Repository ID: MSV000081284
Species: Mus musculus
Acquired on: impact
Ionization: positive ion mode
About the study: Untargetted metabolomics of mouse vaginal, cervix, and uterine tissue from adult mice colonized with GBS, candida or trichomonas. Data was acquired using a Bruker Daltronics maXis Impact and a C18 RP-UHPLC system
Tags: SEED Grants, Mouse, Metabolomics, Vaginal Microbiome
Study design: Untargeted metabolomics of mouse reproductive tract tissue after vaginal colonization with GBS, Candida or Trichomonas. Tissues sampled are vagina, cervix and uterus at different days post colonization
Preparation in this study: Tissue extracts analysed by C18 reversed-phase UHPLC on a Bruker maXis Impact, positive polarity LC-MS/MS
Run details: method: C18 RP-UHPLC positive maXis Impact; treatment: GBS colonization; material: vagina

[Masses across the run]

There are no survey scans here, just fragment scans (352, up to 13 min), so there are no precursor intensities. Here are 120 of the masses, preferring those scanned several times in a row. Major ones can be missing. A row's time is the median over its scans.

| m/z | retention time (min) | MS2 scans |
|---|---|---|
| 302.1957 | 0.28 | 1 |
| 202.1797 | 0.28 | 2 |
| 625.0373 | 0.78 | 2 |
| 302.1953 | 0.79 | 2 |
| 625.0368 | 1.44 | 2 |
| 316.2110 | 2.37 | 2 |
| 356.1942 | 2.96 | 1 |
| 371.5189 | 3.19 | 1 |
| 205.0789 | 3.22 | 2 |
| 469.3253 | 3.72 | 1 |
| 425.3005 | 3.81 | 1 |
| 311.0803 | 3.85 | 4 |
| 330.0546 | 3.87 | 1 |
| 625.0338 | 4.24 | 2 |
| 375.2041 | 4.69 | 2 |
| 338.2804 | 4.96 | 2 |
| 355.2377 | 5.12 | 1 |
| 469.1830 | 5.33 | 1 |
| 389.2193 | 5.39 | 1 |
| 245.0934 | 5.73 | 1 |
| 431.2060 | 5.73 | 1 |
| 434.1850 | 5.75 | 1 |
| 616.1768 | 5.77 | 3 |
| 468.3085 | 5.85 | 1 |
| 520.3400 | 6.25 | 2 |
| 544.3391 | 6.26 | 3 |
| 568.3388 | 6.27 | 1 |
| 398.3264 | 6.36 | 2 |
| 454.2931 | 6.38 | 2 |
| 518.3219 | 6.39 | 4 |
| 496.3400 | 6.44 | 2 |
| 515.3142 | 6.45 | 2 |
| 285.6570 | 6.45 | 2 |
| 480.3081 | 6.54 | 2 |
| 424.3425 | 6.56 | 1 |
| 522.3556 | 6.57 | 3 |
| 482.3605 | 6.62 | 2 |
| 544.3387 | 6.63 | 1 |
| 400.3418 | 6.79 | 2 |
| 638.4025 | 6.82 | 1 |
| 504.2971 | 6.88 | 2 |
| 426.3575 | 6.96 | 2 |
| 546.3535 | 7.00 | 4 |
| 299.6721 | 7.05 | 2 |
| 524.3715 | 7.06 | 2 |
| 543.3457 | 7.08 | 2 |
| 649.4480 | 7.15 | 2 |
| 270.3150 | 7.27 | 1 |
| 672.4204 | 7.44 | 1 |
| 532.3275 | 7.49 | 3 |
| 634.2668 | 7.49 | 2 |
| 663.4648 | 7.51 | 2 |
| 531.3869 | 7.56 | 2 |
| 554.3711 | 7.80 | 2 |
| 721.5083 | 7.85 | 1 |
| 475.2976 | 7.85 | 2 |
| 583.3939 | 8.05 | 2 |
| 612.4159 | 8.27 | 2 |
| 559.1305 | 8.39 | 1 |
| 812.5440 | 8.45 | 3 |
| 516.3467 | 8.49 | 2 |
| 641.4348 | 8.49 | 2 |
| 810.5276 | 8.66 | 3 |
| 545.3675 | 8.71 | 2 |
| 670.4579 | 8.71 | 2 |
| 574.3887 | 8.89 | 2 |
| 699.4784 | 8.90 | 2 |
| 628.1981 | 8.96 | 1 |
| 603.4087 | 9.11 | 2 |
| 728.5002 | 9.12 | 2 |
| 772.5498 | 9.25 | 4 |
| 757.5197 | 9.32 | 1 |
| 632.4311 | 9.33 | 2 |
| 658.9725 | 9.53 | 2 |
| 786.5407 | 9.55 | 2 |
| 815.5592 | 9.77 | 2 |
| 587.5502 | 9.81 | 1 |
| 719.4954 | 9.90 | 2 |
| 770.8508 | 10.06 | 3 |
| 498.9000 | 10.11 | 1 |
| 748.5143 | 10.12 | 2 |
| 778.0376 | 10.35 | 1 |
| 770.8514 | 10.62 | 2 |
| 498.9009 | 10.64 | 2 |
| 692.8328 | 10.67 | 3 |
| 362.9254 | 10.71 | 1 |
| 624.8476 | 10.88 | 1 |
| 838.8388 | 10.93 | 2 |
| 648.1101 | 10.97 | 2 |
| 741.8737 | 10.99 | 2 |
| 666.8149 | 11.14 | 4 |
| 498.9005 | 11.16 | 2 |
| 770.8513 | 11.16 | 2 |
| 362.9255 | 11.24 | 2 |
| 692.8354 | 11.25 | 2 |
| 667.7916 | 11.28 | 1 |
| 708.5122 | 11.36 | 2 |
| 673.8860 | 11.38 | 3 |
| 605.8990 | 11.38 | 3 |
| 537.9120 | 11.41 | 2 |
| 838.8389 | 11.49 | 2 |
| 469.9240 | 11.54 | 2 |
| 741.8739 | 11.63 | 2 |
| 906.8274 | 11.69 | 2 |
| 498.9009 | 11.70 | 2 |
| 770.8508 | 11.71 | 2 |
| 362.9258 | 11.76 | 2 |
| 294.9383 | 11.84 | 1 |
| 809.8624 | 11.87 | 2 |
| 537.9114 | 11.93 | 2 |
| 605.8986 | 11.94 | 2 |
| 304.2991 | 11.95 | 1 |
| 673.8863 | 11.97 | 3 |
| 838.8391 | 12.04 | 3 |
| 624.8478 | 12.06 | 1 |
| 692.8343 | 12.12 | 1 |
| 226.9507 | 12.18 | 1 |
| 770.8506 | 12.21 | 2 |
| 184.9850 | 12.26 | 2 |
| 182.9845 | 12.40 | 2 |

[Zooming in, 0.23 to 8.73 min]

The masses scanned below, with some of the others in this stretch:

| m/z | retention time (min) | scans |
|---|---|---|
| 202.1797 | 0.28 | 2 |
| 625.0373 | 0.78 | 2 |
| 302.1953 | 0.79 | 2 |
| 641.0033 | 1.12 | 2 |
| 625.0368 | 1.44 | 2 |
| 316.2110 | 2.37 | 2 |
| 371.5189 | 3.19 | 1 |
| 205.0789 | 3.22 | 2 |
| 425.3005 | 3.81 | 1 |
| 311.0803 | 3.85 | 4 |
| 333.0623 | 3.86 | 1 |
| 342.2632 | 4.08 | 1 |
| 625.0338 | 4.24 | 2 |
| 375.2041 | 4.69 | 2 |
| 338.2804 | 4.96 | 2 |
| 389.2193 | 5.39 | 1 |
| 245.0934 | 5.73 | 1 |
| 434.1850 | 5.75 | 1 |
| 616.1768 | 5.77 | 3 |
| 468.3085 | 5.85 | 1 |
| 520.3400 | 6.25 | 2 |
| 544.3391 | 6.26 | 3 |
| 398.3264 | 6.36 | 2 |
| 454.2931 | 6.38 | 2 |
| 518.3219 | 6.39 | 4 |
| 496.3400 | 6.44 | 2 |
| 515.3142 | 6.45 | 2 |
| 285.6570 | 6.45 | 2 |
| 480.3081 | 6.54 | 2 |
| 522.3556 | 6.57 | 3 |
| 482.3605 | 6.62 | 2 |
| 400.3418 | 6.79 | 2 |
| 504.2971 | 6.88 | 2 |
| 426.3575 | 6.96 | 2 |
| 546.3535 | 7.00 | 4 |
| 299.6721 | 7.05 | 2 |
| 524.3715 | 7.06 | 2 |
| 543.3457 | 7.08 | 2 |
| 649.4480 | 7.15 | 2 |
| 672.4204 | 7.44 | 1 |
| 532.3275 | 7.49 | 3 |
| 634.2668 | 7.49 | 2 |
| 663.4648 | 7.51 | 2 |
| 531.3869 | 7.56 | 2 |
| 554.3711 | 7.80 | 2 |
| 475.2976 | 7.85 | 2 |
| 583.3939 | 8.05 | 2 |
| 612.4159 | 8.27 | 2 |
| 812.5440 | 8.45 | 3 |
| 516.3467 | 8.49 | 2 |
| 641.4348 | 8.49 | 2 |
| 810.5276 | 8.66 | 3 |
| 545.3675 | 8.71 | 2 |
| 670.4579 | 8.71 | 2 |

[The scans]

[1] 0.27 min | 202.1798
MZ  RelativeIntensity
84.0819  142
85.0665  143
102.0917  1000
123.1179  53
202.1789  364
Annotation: C11H23NO2, seen as [M+H]+. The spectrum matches 4-Hydroxy-1-(2-hydroxyethyl)-2,2,6,6-tetramethylpiperidine, CC1(C)CC(O)CC(C)(C)N1CCO (MSI level 2).
Annotated peaks:
m/z 102.0917 C5H12NO+
m/z 202.1789 precursor

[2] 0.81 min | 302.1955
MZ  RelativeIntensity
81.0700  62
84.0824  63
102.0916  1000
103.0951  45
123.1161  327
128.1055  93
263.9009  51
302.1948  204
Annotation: Ion C15H28NO5+, likely [M+H]+ of C15H27NO5; structure open. This scan alone may not settle the call.
Annotated peaks:
m/z 81.0700 C6H9+
m/z 102.0916 C5H12NO+
m/z 123.1161 C9H15+
m/z 302.1948 precursor

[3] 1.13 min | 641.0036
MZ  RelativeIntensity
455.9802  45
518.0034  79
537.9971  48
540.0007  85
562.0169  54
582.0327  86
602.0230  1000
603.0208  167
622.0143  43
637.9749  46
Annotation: Likely inorganic or metal-containing ion. This scan alone may not settle the call.

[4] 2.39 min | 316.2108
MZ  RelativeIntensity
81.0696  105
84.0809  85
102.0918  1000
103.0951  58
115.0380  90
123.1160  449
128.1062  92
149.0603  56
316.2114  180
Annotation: Ion C16H30NO5+, likely [M+H]+ of C16H29NO5; structure open. Class: Fatty Acyls.
Candidates for C16H29NO5 [M+H]+, with the chance of each:
COC(=O)CCC(=O)OCCN1C(C)(C)CC(O)CC1(C)C: 0.11
CC1(C)CC(OC(=O)CCCC(=O)O)CC(C)(C)N1CCO (in silico): 0.03
COC(=O)CCC(=O)OC1CC(C)(C)N(CCO)C(C)(C)C1 (in silico): 0.03
not listed: 0.83
Annotated peaks:
m/z 81.0696 C6H9+
m/z 84.0809 C5H10N+
m/z 102.0918 C5H12NO+
m/z 123.1160 C9H15+
m/z 128.1062 C7H14NO+
m/z 149.0603 C9H9O2+
m/z 316.2114 precursor

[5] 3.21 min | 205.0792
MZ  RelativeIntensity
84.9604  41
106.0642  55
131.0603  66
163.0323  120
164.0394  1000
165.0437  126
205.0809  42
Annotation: Ion C11H13N2S+, likely [M+H]+ of C11H12N2S; structure open. This scan alone may not settle the call.
Candidates for C11H12N2S [M+H]+, with the chance of each:
6-methyl-2-prop-2-enylsulfanyl-1H-benzimidazole, C=CCSc1nc2ccc(C)cc2[nH]1: 0.34
4-methyl-2-prop-2-enylsulfanyl-1H-benzimidazole, C=CCSc1nc2c(C)cccc2[nH]1: 0.04
not listed: 0.62
Annotated peaks:
m/z 131.0603 C8H7N2+
m/z 163.0323 C8H7N2S+
m/z 164.0394 C8H8N2S+•
m/z 205.0809 precursor

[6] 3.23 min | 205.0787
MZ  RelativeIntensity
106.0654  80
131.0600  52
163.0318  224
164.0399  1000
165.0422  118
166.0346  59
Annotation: Ion C11H13N2S+, likely [M+H]+ of C11H12N2S; structure open.
Annotated peaks:
m/z 106.0654 C7H8N+
m/z 131.0600 C8H7N2+
m/z 163.0318 C8H7N2S+
m/z 164.0399 C8H8N2S+•

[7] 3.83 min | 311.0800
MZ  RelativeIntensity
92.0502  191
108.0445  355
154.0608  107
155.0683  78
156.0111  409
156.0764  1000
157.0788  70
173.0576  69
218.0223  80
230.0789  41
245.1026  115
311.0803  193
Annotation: The ion is C12H15N4O4S+.
Annotated peaks:
m/z 92.0502 C6H6N+
m/z 108.0445 C6H6NO+
m/z 154.0608 C6H8N3O2+
m/z 156.0111 C6H6NO2S+
m/z 156.0764 C6H10N3O2+
m/z 218.0223 C6H8N3O4S+
m/z 245.1026 C12H13N4O2+
m/z 311.0803 precursor

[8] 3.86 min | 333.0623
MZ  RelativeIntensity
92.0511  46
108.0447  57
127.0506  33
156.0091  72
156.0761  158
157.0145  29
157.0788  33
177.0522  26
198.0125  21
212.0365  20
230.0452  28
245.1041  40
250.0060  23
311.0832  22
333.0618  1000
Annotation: Likely Sulfadimethoxine, COc1cc(NS(=O)(=O)c2ccc(N)cc2)nc(OC)n1 (C12H14N4O4S, [M+Na]+).
Candidates for C12H14N4O4S [M+Na]+, with the chance of each:
Sulfadimethoxine, COc1cc(NS(=O)(=O)c2ccc(N)cc2)nc(OC)n1: 0.72
sulphamoprine, COc1cc(OC)nc(NS(=O)(=O)c2ccc(N)cc2)n1: 0.05
Sulfadoxine, COc1ncnc(NS(=O)(=O)c2ccc(N)cc2)c1OC: 0.04
not listed: 0.19
Annotated peaks:
m/z 108.0447 C6H6NO+
m/z 127.0506 C5H7N2O2+
m/z 156.0761 C6H10N3O2+ from *Nc1cc(OC)nc(OC)n1
m/z 177.0522 C8H10NaO3+
m/z 212.0365 C7H8N4O2S+•
m/z 245.1041 C12H13N4O2+
m/z 333.0618 precursor

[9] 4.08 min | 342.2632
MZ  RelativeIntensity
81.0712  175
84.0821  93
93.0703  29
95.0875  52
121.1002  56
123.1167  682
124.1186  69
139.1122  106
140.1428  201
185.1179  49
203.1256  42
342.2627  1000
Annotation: The ion is C19H36NO4+.
Annotated peaks:
m/z 93.0703 C7H9+
m/z 123.1167 C9H15+
m/z 139.1122 C9H15O+
m/z 140.1428 C9H18N+
m/z 185.1179 C10H17O3+
m/z 342.2627 precursor

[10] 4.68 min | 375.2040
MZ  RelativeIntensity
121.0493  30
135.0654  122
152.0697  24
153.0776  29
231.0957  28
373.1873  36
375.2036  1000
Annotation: The ion is C22H28N2NaO2+. This ion alone may not settle the call.
Annotated peaks:
m/z 153.0776 C8H11NO2+•
m/z 375.2036 precursor

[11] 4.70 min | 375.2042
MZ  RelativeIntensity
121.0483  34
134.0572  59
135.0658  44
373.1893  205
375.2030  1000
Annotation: The ion is C22H28N2NaO2+. This ion alone may not settle the call.

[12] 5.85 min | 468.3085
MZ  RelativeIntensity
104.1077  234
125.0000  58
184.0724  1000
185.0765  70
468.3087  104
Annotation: Lipid: LPC 14:0 (C22H46NO7P, [M+H]+).
Annotated peaks:
m/z 104.1077 C5H14NO+
m/z 125.0000 C2H6O4P+
m/z 468.3087 precursor

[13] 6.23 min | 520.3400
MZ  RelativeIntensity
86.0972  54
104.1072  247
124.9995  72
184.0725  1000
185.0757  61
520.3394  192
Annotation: Lipid: LPC 18:2 (C26H50NO7P, [M+H]+). Double-bond position and branching are not determined.
Annotated peaks:
m/z 86.0972 C5H12N+
m/z 104.1072 C5H14NO+
m/z 124.9995 C2H6O4P+
m/z 184.0725 C5H15NO4P+
m/z 520.3394 precursor

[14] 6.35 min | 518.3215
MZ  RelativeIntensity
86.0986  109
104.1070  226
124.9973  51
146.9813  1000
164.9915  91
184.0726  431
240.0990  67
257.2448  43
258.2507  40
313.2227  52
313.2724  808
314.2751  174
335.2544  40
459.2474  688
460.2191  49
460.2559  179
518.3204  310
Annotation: Tentatively the lipid LPC 16:0 (C24H50NO7P, [M+Na]+).
Annotated peaks:
m/z 104.1070 C5H14NO+
m/z 146.9813 C2H5NaO4P+
m/z 164.9915 C2H7NaO5P+
m/z 459.2474 C21H41NaO7P+
m/z 518.3204 precursor

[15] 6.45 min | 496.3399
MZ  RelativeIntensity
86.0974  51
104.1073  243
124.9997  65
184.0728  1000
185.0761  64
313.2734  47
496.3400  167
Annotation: Comes out with scan 14, and together they fit one molecule, C24H50NO7P, as [M+Na]+ there and [M+H]+ here. Lipid: LPC 16:0 (C24H50NO7P, [M+H]+). The spectrum gives chain length, not branching or attachment site.
Annotated peaks:
m/z 86.0974 C5H12N+
m/z 104.1073 C5H14NO+
m/z 124.9997 C2H6O4P+
m/z 184.0728 C5H15NO4P+
m/z 313.2734 C19H37O3+
m/z 496.3400 precursor

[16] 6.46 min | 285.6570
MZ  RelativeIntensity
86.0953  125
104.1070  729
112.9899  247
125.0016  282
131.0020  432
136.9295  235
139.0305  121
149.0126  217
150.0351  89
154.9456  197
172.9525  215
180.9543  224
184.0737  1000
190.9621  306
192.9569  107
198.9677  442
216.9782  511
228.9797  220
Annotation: Likely inorganic or metal-containing ion. This scan alone may not settle the call.

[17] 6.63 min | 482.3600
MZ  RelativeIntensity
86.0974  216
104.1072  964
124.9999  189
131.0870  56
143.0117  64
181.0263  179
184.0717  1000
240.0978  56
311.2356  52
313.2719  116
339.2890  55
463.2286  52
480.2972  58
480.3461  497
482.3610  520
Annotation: Likely the lipid LPC O-16:0 (C24H52NO6P, [M+H]+).

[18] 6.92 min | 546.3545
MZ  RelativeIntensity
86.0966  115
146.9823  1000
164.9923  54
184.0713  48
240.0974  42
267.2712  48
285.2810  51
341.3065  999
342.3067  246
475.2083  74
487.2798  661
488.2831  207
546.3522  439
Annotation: Likely the lipid LPC 18:0 (C26H54NO7P, [M+Na]+).
Annotated peaks:
m/z 86.0966 C5H12N+
m/z 146.9823 C2H5NaO4P+
m/z 164.9923 C2H7NaO5P+
m/z 341.3065 C21H41O3+
m/z 487.2798 C23H45NaO7P+
m/z 546.3522 precursor

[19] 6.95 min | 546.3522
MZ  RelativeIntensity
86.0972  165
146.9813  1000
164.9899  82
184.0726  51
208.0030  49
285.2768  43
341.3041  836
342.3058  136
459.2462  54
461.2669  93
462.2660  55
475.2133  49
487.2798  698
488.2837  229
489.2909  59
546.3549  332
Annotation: Likely the lipid LPC 18:0 (C26H54NO7P, [M+Na]+).
Annotated peaks:
m/z 86.0972 C5H12N+
m/z 146.9813 C2H5NaO4P+
m/z 341.3041 C21H41O3+
m/z 487.2798 C23H45NaO7P+
m/z 546.3549 precursor

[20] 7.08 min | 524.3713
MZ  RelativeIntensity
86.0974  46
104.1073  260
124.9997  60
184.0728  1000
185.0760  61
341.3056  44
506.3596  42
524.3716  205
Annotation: Comes out with scan 18, and together they fit one molecule, C26H54NO7P, as [M+Na]+ there and [M+H]+ here. Level 3: LPC 18:0 | C26H54NO7P | [M+H]+. The spectrum gives chain length, not branching or attachment site.
Annotated peaks:
m/z 86.0974 C5H12N+
m/z 104.1073 C5H14NO+
m/z 124.9997 C2H6O4P+
m/z 184.0728 C5H15NO4P+
m/z 341.3056 C21H41O3+
m/z 506.3596 C26H53NO6P+
m/z 524.3716 precursor

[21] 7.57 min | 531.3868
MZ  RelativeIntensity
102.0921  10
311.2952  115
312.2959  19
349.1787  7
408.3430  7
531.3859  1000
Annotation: Ion C27H56NaO8+, likely [M+Na]+ of C27H56O8; structure open. This ion alone may not settle the call.
Annotated peaks:
m/z 311.2952 C20H39O2+
m/z 531.3859 precursor

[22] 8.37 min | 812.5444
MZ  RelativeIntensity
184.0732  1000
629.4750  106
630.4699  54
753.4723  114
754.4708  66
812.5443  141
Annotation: Ion C44H79NO10P+, likely [M+H]+ of C44H78NO10P; structure open. This scan alone may not settle the call.
Annotated peaks:
m/z 184.0732 C5H15NO4P+
m/z 629.4750 C32H70O9P+
m/z 630.4699 C31H69NO9P+
m/z 753.4723 C41H70O10P+
m/z 812.5443 precursor

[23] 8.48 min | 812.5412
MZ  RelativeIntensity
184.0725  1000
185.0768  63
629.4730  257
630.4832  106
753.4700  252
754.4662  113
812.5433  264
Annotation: Tentative composition C42H80NNaO10P+.
Annotated peaks:
m/z 630.4832 C33H70NNaO6P+
m/z 753.4700 C39H71NaO10P+
m/z 754.4662 C38H70NNaO10P+
m/z 812.5433 precursor

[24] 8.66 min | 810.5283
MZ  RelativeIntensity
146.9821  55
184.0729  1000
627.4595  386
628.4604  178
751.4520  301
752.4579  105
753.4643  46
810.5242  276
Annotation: Ion C44H77NO10P+, likely [M+H]+ of C44H76NO10P; structure open. This scan alone may not settle the call.
Candidates, with the chance of each:
CCCCCCCCCCCCCCCC(=O)OCC(COP(=O)([O-])OCC[N+](C)(C)C)OC(=O)CCCC=CCC1C=CC(=O)C1=CC1OC1CCCCC as [M+H]+: 0.03
CCCCCC=CC=CC(=O)CCCCCCCC(=O)OC(COC(=O)CCCCCCCCc1oc(CCC)c(C)c1C)COP(=O)(O)OCC[N+](C)(C)C as [M+H]+: 0.03
CCC=CCC(O)C=CC=CCCCCCCCC(=O)OC(COC(=O)CCCCCCCCc1oc(CCC)c(C)c1C)COP(=O)(O)OCC[N+](C)(C)C as [M+H]+: 0.03
CCC=CCC(O)C=CC=CCCCCCCCC(=O)OCC(COP(=O)(O)OCC[N+](C)(C)C)OC(=O)CCCCCCCCc1oc(CCC)c(C)c1C as [M+H]+: 0.03
not listed: 0.88
Annotated peaks:
m/z 184.0729 C5H15NO4P+
m/z 627.4595 C32H68O9P+
m/z 751.4520 C41H68O10P+
m/z 810.5242 precursor

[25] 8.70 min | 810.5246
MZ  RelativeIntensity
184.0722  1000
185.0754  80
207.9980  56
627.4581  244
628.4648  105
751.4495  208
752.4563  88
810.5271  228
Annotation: Tentative composition C42H78NNaO10P+. This ion alone may not settle the call.
Annotated peaks:
m/z 207.9980 C3H8NNaO6P+
m/z 751.4495 C39H69NaO10P+
m/z 810.5271 precursor

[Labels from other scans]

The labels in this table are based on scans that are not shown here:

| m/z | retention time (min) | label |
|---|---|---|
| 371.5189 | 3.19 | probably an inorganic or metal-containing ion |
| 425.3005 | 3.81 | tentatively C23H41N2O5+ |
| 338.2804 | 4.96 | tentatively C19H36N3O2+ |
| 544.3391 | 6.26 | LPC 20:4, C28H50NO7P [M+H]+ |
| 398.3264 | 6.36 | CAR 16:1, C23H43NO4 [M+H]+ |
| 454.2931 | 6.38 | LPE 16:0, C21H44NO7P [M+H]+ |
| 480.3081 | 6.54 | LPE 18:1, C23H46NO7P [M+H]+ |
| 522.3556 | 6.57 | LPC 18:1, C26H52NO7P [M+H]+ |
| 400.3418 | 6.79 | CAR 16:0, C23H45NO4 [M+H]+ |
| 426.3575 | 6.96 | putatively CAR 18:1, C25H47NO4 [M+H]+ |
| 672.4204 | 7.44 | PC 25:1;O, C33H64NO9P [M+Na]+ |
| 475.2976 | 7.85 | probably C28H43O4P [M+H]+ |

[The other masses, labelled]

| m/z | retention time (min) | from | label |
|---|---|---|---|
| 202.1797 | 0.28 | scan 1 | putatively 4-Hydroxy-1-(2-hydroxyethyl)-2,2,6,6-tetramethylpiperidine, C11H23NO2 [M+H]+, usually a lab contaminant |
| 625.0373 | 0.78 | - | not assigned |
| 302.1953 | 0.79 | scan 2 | probably C15H27NO5 [M+H]+ |
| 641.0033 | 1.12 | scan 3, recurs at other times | probably an inorganic or metal-containing ion (perhaps background, or a peak's tail) |
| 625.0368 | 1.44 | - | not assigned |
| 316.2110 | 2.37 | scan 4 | probably C16H29NO5 [M+H]+ |
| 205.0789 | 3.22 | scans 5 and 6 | probably C11H12N2S [M+H]+ |
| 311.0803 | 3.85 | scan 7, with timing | probably [M+H]+ of the molecule that gives 333.0623 (likely Sulfadimethoxine), often an added standard |
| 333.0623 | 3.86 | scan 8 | likely Sulfadimethoxine, C12H14N4O4S [M+Na]+, often an added standard |
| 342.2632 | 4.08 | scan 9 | C19H36NO4+ |
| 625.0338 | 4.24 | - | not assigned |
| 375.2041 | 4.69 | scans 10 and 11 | probably C22H28N2NaO2+ |
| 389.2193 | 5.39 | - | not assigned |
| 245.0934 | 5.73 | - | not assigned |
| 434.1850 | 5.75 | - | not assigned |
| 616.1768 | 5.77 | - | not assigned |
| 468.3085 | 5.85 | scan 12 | LPC 14:0, C22H46NO7P [M+H]+ |
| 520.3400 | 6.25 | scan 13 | LPC 18:2, C26H50NO7P [M+H]+ |
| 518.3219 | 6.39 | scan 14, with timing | probably [M+Na]+ of the molecule that gives 496.3400 (LPC 16:0) |
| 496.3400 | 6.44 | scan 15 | LPC 16:0, C24H50NO7P [M+H]+ |
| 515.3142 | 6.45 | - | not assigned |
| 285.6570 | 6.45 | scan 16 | probably an inorganic or metal-containing ion |
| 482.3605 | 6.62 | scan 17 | likely LPC O-16:0, C24H52NO6P [M+H]+ |
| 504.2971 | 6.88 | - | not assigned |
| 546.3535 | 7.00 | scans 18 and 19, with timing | probably [M+Na]+ of the molecule that gives 524.3715 (LPC 18:0) |
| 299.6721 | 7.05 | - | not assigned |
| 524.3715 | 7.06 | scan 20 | LPC 18:0, C26H54NO7P [M+H]+ |
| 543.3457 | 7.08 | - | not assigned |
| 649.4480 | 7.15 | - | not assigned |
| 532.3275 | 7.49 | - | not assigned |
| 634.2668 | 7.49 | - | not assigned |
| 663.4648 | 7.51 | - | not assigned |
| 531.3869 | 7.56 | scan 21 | probably C27H56O8 [M+Na]+ |
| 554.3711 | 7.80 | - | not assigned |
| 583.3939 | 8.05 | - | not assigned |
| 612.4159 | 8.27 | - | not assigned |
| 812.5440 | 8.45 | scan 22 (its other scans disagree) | probably C44H78NO10P [M+H]+ |
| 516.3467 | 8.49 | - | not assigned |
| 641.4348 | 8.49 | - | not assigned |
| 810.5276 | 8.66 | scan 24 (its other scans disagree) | probably C44H76NO10P [M+H]+ |
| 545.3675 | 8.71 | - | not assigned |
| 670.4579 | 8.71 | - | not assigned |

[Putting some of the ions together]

- At 3.86 min, 2 masses probably come from one molecule, likely Sulfadimethoxine (C12H14N4O4S), often an added standard: 333.0623 [M+Na]+ and 311.0803 [M+H]+.
- At 6.44 min, 2 masses probably come from one molecule, LPC 16:0 (C24H50NO7P): 496.3400 [M+H]+ and 518.3219 [M+Na]+.
- At 7.06 min, 2 masses probably come from one molecule, LPC 18:0 (C26H54NO7P): 524.3715 [M+H]+ and 546.3535 [M+Na]+.